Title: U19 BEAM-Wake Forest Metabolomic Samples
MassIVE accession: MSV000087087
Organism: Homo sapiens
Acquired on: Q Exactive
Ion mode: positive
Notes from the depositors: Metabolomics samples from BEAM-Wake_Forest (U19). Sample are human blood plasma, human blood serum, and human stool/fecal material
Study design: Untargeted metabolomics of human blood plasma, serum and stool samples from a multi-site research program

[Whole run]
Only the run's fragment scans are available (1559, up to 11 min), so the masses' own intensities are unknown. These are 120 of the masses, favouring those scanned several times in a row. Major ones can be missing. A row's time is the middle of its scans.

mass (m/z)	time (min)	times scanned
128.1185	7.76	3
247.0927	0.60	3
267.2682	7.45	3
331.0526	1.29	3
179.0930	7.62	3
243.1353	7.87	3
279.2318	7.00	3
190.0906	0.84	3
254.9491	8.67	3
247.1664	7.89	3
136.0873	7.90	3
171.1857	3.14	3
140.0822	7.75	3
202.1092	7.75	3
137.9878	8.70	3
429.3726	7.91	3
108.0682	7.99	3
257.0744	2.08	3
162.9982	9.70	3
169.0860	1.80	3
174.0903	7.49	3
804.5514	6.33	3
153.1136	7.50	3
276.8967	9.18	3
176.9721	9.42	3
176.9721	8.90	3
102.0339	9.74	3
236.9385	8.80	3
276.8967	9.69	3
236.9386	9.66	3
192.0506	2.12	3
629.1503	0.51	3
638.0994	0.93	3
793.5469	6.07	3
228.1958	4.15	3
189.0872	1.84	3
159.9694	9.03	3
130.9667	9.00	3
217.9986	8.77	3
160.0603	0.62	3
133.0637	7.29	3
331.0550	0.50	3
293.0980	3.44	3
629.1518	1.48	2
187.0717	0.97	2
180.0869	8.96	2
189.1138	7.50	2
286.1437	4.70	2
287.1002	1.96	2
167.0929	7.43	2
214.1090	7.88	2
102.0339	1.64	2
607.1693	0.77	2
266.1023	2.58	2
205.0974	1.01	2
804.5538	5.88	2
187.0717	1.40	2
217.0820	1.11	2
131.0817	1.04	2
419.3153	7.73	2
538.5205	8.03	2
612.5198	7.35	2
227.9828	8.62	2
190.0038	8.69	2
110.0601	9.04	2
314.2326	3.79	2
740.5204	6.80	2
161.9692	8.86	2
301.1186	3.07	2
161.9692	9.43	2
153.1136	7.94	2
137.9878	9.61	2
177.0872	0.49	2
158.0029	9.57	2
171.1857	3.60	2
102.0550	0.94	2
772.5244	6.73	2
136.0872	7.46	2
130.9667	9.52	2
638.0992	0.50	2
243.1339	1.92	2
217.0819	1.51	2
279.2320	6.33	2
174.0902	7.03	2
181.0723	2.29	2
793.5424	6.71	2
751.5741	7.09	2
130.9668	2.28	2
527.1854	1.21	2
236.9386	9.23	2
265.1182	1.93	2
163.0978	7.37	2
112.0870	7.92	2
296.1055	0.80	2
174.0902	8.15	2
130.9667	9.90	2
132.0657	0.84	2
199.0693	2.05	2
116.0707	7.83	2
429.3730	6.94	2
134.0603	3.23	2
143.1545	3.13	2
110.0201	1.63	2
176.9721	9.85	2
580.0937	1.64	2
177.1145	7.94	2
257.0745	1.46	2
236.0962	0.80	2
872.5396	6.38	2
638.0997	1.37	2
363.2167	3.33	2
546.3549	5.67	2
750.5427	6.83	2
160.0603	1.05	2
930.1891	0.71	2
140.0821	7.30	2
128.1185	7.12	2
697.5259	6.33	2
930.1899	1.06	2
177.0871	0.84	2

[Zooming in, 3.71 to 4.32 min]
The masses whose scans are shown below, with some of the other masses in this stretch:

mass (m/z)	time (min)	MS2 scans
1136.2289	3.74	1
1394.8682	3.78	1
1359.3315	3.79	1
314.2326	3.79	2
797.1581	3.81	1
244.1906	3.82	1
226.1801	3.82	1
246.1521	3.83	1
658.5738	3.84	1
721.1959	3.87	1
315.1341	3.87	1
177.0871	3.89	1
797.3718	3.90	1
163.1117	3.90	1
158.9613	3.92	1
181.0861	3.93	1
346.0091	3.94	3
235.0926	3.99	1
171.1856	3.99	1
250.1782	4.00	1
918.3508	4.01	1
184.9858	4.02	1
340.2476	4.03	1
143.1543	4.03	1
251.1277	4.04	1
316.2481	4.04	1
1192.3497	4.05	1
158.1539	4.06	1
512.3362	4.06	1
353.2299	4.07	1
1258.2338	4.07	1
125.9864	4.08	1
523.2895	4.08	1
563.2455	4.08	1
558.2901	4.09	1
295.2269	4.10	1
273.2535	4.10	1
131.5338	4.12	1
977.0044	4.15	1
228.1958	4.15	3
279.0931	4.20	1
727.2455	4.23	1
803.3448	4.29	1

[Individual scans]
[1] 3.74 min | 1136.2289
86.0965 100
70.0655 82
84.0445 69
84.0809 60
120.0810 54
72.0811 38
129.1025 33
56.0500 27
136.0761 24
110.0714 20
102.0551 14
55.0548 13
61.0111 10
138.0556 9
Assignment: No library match. No formula scored well. Small ions: 138.0556 C7H8NO2+, 136.0761 C8H10NO+, 129.1025 C6H13N2O+, 120.0810 C8H10N+, 110.0714 C5H8N3+, 102.0551 C4H8NO2+, 86.0965 C5H12N+, 84.0809 C5H10N+, 84.0445 C4H6NO+, 72.0811 C4H10N+, 70.0655 C4H8N+, 56.0500 C3H6N+, 55.0548 C4H7+.

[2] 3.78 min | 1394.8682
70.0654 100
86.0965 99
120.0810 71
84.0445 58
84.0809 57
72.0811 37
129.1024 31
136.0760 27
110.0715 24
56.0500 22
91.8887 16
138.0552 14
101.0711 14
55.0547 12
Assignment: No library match. No formula scored well. Small ions: 138.0552 C7H8NO2+, 136.0760 C8H10NO+, 129.1024 C6H13N2O+, 120.0810 C8H10N+, 110.0715 C5H8N3+, 101.0711 C4H9N2O+, 86.0965 C5H12N+, 84.0809 C5H10N+, 84.0445 C4H6NO+, 72.0811 C4H10N+, 70.0654 C4H8N+, 56.0500 C3H6N+, 55.0547 C4H7+.

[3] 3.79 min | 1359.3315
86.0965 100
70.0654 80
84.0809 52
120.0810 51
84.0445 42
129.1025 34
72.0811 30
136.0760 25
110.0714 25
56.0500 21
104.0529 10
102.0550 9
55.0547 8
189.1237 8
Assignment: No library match. No formula scored well. Small ions: 136.0760 C8H10NO+, 129.1025 C6H13N2O+, 120.0810 C8H10N+, 110.0714 C5H8N3+, 102.0550 C4H8NO2+, 86.0965 C5H12N+, 84.0809 C5H10N+, 84.0445 C4H6NO+, 72.0811 C4H10N+, 70.0654 C4H8N+, 56.0500 C3H6N+, 55.0547 C4H7+.

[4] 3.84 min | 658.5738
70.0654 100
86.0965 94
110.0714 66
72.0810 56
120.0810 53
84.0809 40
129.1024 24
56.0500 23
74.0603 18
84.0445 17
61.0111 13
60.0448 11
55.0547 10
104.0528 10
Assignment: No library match. Tentative formulas, best first: C37H76N3O6+, score 0.08. Small ions: 129.1024 C6H13N2O+, 120.0810 C8H10N+, 110.0714 C5H8N3+, 86.0965 C5H12N+, 84.0809 C5H10N+, 84.0445 C4H6NO+, 74.0603 C3H8NO+, 72.0810 C4H10N+, 70.0654 C4H8N+, 60.0448 C2H6NO+, 56.0500 C3H6N+, 55.0547 C4H7+.

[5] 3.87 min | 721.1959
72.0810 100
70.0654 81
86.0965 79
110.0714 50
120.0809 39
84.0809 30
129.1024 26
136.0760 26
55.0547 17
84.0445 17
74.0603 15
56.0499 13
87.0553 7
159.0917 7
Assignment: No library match. No formula scored well. Small ions: 159.0917 C10H11N2+, 136.0760 C8H10NO+, 129.1024 C6H13N2O+, 120.0809 C8H10N+, 110.0714 C5H8N3+, 87.0553 C3H7N2O+, 86.0965 C5H12N+, 84.0809 C5H10N+, 84.0445 C4H6NO+, 74.0603 C3H8NO+, 72.0810 C4H10N+, 70.0654 C4H8N+, 56.0499 C3H6N+, 55.0547 C4H7+.

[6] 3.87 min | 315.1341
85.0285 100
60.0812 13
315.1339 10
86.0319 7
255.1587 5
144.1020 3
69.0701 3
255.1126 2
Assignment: The ion is C17H19N2O4+. A better scan would help confirm this.
Peak assignments:
- m/z 315.1339 C17H19N2O4+ precursor
- m/z 85.0285 C4H5O2+
- m/z 60.0812 C3H10N+
Candidates for C17H18N2O4 [M+H]+, with the chance of each:
- C=CC1=C(C)C(=O)NC1=Cc1[nH]c(C=O)c(CCC(=O)O)c1C (0.10)
- C=CC1=C(C)C(=Cc2[nH]c(C=O)c(CCC(=O)O)c2C)NC1=O (0.09)
- something else (0.81)

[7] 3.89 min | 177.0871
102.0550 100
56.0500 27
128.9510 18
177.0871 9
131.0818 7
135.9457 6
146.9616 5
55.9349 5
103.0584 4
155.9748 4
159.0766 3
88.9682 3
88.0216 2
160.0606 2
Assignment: Tentatively Ethylenediaminediacetic acid, O=C(O)CNCCNCC(=O)O (C6H12N2O4, [M+H]+). A better scan would help confirm this.
Peak assignments:
- m/z 177.0871 C6H13N2O4+ precursor
- m/z 131.0818 C5H11N2O2+ (CH2O2 lost)
- m/z 102.0550 C4H8NO2+ (C2H5NO2 lost)
- m/z 56.0500 C3H6N+
Candidates for C6H12N2O4 [M+H]+, with the chance of each:
- Ethylenediaminediacetic acid, O=C(O)CNCCNCC(=O)O (0.69)
- 2-amino-4-(2-aminoacetyl)oxybutanoic acid, NCC(=O)OCCC(N)C(=O)O (0.06)
- something else (0.25)

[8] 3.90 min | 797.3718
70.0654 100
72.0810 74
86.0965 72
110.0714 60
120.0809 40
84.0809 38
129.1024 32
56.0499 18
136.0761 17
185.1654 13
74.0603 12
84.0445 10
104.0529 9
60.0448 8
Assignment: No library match. No formula scored well. Small ions: 136.0761 C8H10NO+, 129.1024 C6H13N2O+, 120.0809 C8H10N+, 110.0714 C5H8N3+, 86.0965 C5H12N+, 84.0809 C5H10N+, 84.0445 C4H6NO+, 74.0603 C3H8NO+, 72.0810 C4H10N+, 70.0654 C4H8N+, 60.0448 C2H6NO+, 56.0499 C3H6N+.

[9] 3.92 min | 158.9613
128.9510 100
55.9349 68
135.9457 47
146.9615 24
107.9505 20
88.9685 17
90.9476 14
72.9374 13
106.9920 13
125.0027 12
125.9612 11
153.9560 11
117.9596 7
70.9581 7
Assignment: Reads as salt cluster ion.

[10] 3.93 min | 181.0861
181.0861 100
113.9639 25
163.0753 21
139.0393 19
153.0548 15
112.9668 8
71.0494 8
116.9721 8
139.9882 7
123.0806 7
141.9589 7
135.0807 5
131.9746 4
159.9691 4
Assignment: Ion C10H13O3+, likely [M+H]+ of C10H12O3; structure open.
Peak assignments:
- m/z 181.0861 C10H13O3+ precursor
- m/z 163.0753 C10H11O2+ (H2O lost)
- m/z 153.0548 C8H9O3+ (C2H4 lost)
- m/z 139.0393 C7H7O3+ (C3H6 lost)
- m/z 135.0807 C9H11O+ (CH2O2 lost)
- m/z 123.0806 C8H11O+ (C2H2O2 lost)
- m/z 71.0494 C4H7O+
Candidates for C10H12O3 [M+H]+, with the chance of each:
- 1-(2,4-Dihydroxyphenyl)-1-butanone, CCCC(=O)c1ccc(O)cc1O (0.35)
- 1-(3,4-dihydroxyphenyl)butan-1-one, CCCC(=O)c1ccc(O)c(O)c1 (0.03)
- something else (0.62)

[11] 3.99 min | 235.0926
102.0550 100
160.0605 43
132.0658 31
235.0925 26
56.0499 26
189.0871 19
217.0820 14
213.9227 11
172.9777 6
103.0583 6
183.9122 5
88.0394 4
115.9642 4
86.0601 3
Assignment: Tentatively Ethylenediaminetriacetic acid, O=C(O)CNCCN(CC(=O)O)CC(=O)O (C8H14N2O6, [M+H]+). Likely class: Carboxylic acids and derivatives.
Peak assignments:
- m/z 235.0925 C8H15N2O6+ precursor
- m/z 217.0820 C8H13N2O5+ (H2O lost)
- m/z 189.0871 C7H13N2O4+ (CH2O2 lost)
- m/z 160.0605 C6H10NO4+ (C2H5NO2 lost)
- m/z 132.0658 C5H10NO3+
- m/z 102.0550 C4H8NO2+
- m/z 56.0499 C3H6N+
Candidates for C8H14N2O6 [M+H]+, with the chance of each:
- Ethylenediaminetriacetic acid, O=C(O)CNCCN(CC(=O)O)CC(=O)O (0.70)
- something else (0.30)

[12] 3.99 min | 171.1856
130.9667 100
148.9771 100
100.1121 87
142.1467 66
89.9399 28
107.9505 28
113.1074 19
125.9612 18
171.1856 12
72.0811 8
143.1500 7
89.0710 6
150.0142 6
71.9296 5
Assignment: The ion is C10H23N2+. A better scan would help confirm this. Much of the strong signal is not assigned to this ion.

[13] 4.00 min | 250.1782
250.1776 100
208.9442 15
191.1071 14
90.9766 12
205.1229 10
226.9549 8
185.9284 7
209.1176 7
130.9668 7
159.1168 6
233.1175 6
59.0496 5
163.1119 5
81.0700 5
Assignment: Ion formula probably C13H25NNaO2+. This ion alone may not settle the call.

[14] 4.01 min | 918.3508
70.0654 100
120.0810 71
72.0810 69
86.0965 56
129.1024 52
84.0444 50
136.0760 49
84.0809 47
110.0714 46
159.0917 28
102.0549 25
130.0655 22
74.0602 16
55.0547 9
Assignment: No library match. No formula scored well. Small ions: 159.0917 C10H11N2+, 136.0760 C8H10NO+, 130.0655 C9H8N+, 129.1024 C6H13N2O+, 120.0810 C8H10N+, 110.0714 C5H8N3+, 102.0549 C4H8NO2+, 86.0965 C5H12N+, 84.0809 C5H10N+, 84.0444 C4H6NO+, 74.0602 C3H8NO+, 72.0810 C4H10N+, 70.0654 C4H8N+, 55.0547 C4H7+.

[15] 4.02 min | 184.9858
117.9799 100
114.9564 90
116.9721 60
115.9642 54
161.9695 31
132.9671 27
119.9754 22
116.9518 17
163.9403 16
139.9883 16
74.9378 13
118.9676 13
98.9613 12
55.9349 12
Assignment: Reads as inorganic or metal-containing ion.

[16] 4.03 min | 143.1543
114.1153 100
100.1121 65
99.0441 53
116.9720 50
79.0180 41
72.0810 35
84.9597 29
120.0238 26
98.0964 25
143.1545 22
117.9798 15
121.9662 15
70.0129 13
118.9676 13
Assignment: Ion C8H19N2+, likely [M+H]+ of C8H18N2; structure open. Much of the strong signal is not assigned to this ion.

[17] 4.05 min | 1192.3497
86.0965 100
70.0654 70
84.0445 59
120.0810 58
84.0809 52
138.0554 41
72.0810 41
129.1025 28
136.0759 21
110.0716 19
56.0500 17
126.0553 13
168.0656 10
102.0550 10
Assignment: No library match. No formula scored well. Small ions: 168.0656 C8H10NO3+, 138.0554 C7H8NO2+, 136.0759 C8H10NO+, 129.1025 C6H13N2O+, 126.0553 C6H8NO2+, 120.0810 C8H10N+, 110.0716 C5H8N3+, 102.0550 C4H8NO2+, 86.0965 C5H12N+, 84.0809 C5H10N+, 84.0445 C4H6NO+, 72.0810 C4H10N+, 70.0654 C4H8N+, 56.0500 C3H6N+.

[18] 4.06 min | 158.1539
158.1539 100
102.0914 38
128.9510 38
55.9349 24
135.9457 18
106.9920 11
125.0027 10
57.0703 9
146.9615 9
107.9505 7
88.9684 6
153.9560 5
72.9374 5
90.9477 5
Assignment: Ion C9H20NO+, likely [M+H]+ of C9H19NO; structure open.

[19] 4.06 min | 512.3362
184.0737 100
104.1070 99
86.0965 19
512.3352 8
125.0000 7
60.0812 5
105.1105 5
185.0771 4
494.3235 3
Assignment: Tentatively the lipid LPC 16:0;O (C24H50NO8P, [M+H]+).
Peak assignments:
- m/z 512.3352 C24H51NO8P+ precursor
- m/z 184.0737 C5H15NO4P+
- m/z 125.0000 C2H6O4P+
- m/z 104.1070 C5H14NO+
- m/z 86.0965 C5H12N+
- m/z 60.0812 C3H10N+

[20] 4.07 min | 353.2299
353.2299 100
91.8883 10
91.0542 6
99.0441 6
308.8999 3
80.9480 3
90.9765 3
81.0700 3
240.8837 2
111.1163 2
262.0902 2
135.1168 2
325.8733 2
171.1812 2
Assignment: The ion is C18H34NaO5+. A better scan would help confirm this.

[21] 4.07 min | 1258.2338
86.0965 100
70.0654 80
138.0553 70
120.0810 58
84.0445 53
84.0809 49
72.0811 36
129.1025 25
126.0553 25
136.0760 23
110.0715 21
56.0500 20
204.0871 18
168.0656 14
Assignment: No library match. No formula scored well. Small ions: 168.0656 C8H10NO3+, 138.0553 C7H8NO2+, 136.0760 C8H10NO+, 129.1025 C6H13N2O+, 126.0553 C6H8NO2+, 120.0810 C8H10N+, 110.0715 C5H8N3+, 86.0965 C5H12N+, 84.0809 C5H10N+, 84.0445 C4H6NO+, 72.0811 C4H10N+, 70.0654 C4H8N+, 56.0500 C3H6N+.

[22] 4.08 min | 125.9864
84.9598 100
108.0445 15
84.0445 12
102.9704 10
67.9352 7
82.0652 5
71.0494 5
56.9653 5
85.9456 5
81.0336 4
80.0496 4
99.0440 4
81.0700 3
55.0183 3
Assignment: Likely calcium adduct ion: CaC3H4NO2+.

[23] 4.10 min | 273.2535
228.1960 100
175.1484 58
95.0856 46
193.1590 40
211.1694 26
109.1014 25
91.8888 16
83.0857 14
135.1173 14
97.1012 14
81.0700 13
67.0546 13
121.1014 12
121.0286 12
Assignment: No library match. Tentative formulas, best first: C15H33N2O2+, score 0.10. Losses from the precursor: C2H7N to 228.1960. Small ions: 97.1012 C7H13+, 95.0856 C7H11+, 83.0857 C6H11+, 81.0700 C6H9+, 67.0546 C5H7+.

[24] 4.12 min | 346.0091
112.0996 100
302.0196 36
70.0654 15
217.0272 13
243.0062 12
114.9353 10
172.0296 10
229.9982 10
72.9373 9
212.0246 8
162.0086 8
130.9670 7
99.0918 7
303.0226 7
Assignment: Likely iron adduct ion: FeC10H14N2O8+. A better scan would help confirm this.

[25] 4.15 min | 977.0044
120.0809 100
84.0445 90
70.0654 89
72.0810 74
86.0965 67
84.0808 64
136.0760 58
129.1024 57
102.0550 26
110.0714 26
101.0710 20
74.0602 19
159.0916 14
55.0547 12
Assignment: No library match. No formula scored well. Small ions: 159.0916 C10H11N2+, 136.0760 C8H10NO+, 129.1024 C6H13N2O+, 120.0809 C8H10N+, 110.0714 C5H8N3+, 102.0550 C4H8NO2+, 101.0710 C4H9N2O+, 86.0965 C5H12N+, 84.0808 C5H10N+, 84.0445 C4H6NO+, 74.0602 C3H8NO+, 72.0810 C4H10N+, 70.0654 C4H8N+, 55.0547 C4H7+.

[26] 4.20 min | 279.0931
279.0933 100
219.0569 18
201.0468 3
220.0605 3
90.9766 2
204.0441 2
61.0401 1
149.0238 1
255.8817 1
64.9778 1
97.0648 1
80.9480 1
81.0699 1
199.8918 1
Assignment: Ion formula probably C18H16OP+.

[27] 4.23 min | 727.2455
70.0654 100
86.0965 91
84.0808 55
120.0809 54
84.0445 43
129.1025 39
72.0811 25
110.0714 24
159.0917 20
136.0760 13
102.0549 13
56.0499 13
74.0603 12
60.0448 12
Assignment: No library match. Tentative formulas, best first: C34H39N4O14+, score 0.12. Small ions: 159.0917 C10H11N2+, 136.0760 C8H10NO+, 129.1025 C6H13N2O+, 120.0809 C8H10N+, 110.0714 C5H8N3+, 102.0549 C4H8NO2+, 86.0965 C5H12N+, 84.0808 C5H10N+, 84.0445 C4H6NO+, 74.0603 C3H8NO+, 72.0811 C4H10N+, 70.0654 C4H8N+, 60.0448 C2H6NO+, 56.0499 C3H6N+.

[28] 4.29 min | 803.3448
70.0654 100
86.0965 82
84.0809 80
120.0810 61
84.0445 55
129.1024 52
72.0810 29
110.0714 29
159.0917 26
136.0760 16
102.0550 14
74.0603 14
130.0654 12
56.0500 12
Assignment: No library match. No formula scored well. Small ions: 159.0917 C10H11N2+, 136.0760 C8H10NO+, 130.0654 C9H8N+, 129.1024 C6H13N2O+, 120.0810 C8H10N+, 110.0714 C5H8N3+, 102.0550 C4H8NO2+, 86.0965 C5H12N+, 84.0809 C5H10N+, 84.0445 C4H6NO+, 74.0603 C3H8NO+, 72.0810 C4H10N+, 70.0654 C4H8N+, 56.0500 C3H6N+.

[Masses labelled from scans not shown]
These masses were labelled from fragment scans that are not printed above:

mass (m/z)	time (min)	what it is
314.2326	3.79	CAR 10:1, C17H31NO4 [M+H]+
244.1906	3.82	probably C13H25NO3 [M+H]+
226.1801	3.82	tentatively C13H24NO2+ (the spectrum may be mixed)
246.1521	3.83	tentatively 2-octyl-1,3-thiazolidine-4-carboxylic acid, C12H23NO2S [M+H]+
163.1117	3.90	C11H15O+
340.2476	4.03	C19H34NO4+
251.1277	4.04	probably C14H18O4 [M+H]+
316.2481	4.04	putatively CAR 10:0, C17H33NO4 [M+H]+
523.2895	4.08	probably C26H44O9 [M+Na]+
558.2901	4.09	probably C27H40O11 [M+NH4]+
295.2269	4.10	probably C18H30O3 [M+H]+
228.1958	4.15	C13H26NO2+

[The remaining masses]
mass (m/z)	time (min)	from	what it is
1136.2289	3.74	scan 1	unassigned
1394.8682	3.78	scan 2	unassigned
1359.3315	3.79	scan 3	unassigned
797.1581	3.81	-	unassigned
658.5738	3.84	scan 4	unassigned
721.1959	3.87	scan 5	unassigned
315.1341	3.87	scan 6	probably C17H19N2O4+
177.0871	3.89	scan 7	tentatively Ethylenediaminediacetic acid, C6H12N2O4 [M+H]+
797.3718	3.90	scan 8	unassigned
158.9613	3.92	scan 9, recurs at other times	probably a salt cluster ion (perhaps background, or a peak's tail)
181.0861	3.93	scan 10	probably C10H12O3 [M+H]+
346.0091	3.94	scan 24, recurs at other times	probably an iron adduct ion (perhaps background, or a peak's tail)
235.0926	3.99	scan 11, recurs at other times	tentatively Ethylenediaminetriacetic acid, C8H14N2O6 [M+H]+ (perhaps background, or a peak's tail)
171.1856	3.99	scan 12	probably C10H23N2+ (the spectrum may be mixed)
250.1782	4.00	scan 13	tentatively C13H25NNaO2+
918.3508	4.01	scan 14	unassigned
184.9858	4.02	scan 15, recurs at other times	probably an inorganic or metal-containing ion (perhaps background, or a peak's tail)
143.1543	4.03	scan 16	probably C8H18N2 [M+H]+ (the spectrum may be mixed)
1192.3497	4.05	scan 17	unassigned
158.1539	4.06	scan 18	probably C9H19NO [M+H]+
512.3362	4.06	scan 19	tentatively LPC 16:0;O, C24H50NO8P [M+H]+
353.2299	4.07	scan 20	probably C18H34NaO5+
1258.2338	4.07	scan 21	unassigned
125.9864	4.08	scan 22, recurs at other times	probably a calcium adduct ion (perhaps background, or a peak's tail)
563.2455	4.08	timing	probably [M+Na]+ of the molecule that gives 558.2901 (C27H40O11)
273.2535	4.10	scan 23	unassigned
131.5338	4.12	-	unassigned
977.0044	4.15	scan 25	unassigned
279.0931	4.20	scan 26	tentatively C18H16OP+
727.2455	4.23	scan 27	unassigned
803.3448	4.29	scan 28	unassigned

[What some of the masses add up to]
- At 4.09 min, 2 masses probably come from one molecule, C27H40O11: 558.2901 [M+NH4]+ and 563.2455 [M+Na]+.